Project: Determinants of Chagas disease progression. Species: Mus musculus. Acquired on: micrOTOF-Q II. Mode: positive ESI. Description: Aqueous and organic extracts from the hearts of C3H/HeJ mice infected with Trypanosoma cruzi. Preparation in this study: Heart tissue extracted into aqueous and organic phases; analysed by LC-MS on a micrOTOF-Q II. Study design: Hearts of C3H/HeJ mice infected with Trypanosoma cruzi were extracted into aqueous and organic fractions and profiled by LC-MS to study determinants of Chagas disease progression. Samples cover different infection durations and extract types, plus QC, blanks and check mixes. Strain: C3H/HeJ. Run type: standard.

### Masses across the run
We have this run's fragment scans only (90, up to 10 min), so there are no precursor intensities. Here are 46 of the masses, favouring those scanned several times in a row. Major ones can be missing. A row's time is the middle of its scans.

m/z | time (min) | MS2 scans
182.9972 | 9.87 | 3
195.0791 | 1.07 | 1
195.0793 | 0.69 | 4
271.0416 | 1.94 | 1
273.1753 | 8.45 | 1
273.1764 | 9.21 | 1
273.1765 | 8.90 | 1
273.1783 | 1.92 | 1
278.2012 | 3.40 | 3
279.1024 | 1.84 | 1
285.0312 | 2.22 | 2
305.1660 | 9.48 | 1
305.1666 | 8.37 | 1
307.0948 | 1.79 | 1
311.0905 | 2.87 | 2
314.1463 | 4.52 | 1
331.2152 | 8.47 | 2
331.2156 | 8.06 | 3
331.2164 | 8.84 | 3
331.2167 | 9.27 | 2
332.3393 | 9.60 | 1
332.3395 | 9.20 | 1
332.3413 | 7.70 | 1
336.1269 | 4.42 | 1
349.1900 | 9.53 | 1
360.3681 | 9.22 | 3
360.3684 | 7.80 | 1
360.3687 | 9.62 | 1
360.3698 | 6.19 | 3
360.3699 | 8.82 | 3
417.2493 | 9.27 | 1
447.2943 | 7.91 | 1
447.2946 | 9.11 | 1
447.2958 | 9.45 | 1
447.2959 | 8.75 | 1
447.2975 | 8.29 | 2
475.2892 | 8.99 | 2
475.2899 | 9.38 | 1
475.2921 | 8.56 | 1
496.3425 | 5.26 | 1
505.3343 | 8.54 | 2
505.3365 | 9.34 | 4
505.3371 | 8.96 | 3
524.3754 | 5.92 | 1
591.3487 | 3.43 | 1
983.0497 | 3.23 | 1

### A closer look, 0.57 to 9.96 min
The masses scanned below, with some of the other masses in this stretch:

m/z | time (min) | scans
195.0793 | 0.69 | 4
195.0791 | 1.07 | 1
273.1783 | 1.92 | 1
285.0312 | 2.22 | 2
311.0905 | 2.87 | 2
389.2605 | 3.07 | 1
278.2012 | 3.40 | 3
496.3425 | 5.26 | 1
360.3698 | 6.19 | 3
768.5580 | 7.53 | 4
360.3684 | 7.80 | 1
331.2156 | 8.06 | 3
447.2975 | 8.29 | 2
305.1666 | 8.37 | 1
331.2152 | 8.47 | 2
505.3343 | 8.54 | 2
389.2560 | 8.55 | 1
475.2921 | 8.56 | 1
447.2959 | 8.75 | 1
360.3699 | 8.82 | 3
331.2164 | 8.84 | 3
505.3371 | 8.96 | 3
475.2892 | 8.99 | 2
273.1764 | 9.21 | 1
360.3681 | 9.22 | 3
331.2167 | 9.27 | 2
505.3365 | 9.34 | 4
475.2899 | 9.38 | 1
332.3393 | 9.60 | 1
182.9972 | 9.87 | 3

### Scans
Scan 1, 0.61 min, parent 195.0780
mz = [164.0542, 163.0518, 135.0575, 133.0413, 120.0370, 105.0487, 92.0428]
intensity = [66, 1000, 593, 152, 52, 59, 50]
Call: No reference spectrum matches. Formula: undetermined. Mass differences fit CH4O to 163.0518, C2H4O2 to 135.0575.

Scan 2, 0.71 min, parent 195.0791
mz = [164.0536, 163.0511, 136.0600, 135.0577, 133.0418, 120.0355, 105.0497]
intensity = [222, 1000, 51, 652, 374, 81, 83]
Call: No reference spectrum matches. Ranked ion formulas (unconfirmed): C7H16O4P+ 0.26. Mass differences fit CH4O to 163.0511, C2H4O2 to 135.0577.

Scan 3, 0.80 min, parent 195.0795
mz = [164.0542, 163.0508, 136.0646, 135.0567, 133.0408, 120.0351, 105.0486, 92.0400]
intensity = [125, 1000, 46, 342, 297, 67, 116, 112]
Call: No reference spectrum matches. Ranked ion formulas (unconfirmed): C7H16O4P+ 0.35; C9H11N2O3+ 0.09. Mass differences fit C2H4O2 to 135.0567.

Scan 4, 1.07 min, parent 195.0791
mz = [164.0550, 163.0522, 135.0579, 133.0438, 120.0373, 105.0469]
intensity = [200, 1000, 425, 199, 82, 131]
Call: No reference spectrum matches. Ranked ion formulas (unconfirmed): C7H16O4P+ 0.19; C6H15N2O3S+ 0.16. Mass differences fit CH4O to 163.0522, C2H4O2 to 135.0579.

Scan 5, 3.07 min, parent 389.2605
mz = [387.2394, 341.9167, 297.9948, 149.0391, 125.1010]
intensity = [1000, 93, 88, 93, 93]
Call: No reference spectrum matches. Ranked ion formulas (unconfirmed): C26H33N2O+ 0.25.

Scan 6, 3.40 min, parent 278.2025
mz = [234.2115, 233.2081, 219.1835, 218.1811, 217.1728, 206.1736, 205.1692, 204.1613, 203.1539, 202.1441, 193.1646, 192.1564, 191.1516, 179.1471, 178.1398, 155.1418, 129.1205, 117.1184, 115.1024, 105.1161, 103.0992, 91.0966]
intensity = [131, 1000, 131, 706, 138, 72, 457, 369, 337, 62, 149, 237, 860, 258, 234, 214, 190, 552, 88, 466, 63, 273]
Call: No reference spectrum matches. Formula: undetermined. Mass differences fit C2H4O2 to 218.1811. Fragments with one fitting formula: 103.0992 C3H11N4+.

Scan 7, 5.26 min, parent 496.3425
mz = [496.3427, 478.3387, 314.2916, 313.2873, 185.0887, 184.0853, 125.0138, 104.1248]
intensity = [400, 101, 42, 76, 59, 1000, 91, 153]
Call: The ion is C24H51NO7P+. A better scan would help confirm this. Estimated probability 0.91.

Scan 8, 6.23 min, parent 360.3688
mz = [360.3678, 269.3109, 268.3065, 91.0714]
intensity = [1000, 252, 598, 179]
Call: Best ion formula, uncertain: C25H46N+. A better scan would help confirm this.

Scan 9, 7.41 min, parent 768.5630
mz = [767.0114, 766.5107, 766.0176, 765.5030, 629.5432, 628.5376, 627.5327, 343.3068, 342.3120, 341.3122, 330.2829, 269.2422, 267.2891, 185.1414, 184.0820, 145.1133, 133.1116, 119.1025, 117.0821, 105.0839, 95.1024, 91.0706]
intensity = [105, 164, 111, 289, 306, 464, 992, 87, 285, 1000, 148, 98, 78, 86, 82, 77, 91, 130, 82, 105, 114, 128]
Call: Likely the lipid PE 38:4 (C43H78NO8P, [M+H]+). Estimated probability 0.74.

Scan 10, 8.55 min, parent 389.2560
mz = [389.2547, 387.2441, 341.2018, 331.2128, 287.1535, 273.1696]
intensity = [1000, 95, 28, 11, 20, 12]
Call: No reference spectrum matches. Ranked ion formulas (unconfirmed): C21H33N4O3+ 0.13.

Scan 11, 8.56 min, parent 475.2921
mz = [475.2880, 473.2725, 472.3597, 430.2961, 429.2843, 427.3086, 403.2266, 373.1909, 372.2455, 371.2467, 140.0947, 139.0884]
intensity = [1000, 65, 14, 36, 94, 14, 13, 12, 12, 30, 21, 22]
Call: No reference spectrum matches. Formula: undetermined. Mass differences fit CH2O2 to 429.2843. Fragments with one fitting formula: 139.0884 C7H11N2O+.

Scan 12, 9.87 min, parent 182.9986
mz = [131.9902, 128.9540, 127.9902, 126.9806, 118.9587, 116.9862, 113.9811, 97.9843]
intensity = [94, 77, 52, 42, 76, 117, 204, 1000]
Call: Reads as inorganic or metal-containing ion. Estimated probability 0.80.

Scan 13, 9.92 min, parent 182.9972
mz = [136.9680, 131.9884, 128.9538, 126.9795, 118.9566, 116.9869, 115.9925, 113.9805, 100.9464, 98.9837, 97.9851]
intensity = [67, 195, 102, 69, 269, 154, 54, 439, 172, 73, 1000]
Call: Reads as inorganic or metal-containing ion. Estimated probability 0.80.

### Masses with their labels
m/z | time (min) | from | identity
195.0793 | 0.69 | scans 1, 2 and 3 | unknown
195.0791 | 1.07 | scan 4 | unknown
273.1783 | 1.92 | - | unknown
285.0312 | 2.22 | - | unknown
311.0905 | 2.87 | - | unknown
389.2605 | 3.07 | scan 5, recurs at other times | unknown (perhaps background, or a peak's tail)
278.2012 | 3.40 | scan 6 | unknown
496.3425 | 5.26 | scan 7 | probably C24H51NO7P+
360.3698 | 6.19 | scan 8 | tentatively C25H46N+
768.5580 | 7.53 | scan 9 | likely PE 38:4, C43H78NO8P [M+H]+
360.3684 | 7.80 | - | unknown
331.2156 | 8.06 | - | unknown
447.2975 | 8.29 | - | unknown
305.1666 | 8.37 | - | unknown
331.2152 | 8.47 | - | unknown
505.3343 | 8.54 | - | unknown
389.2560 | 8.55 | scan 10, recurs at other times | unknown (perhaps background, or a peak's tail)
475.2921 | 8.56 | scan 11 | unknown
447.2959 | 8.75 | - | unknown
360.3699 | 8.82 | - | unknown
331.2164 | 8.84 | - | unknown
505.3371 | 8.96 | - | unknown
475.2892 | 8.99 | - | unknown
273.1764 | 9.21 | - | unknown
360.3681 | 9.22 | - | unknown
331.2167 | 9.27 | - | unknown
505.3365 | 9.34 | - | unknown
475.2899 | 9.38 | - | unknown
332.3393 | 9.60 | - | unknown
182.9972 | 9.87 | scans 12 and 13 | probably an inorganic or metal-containing ion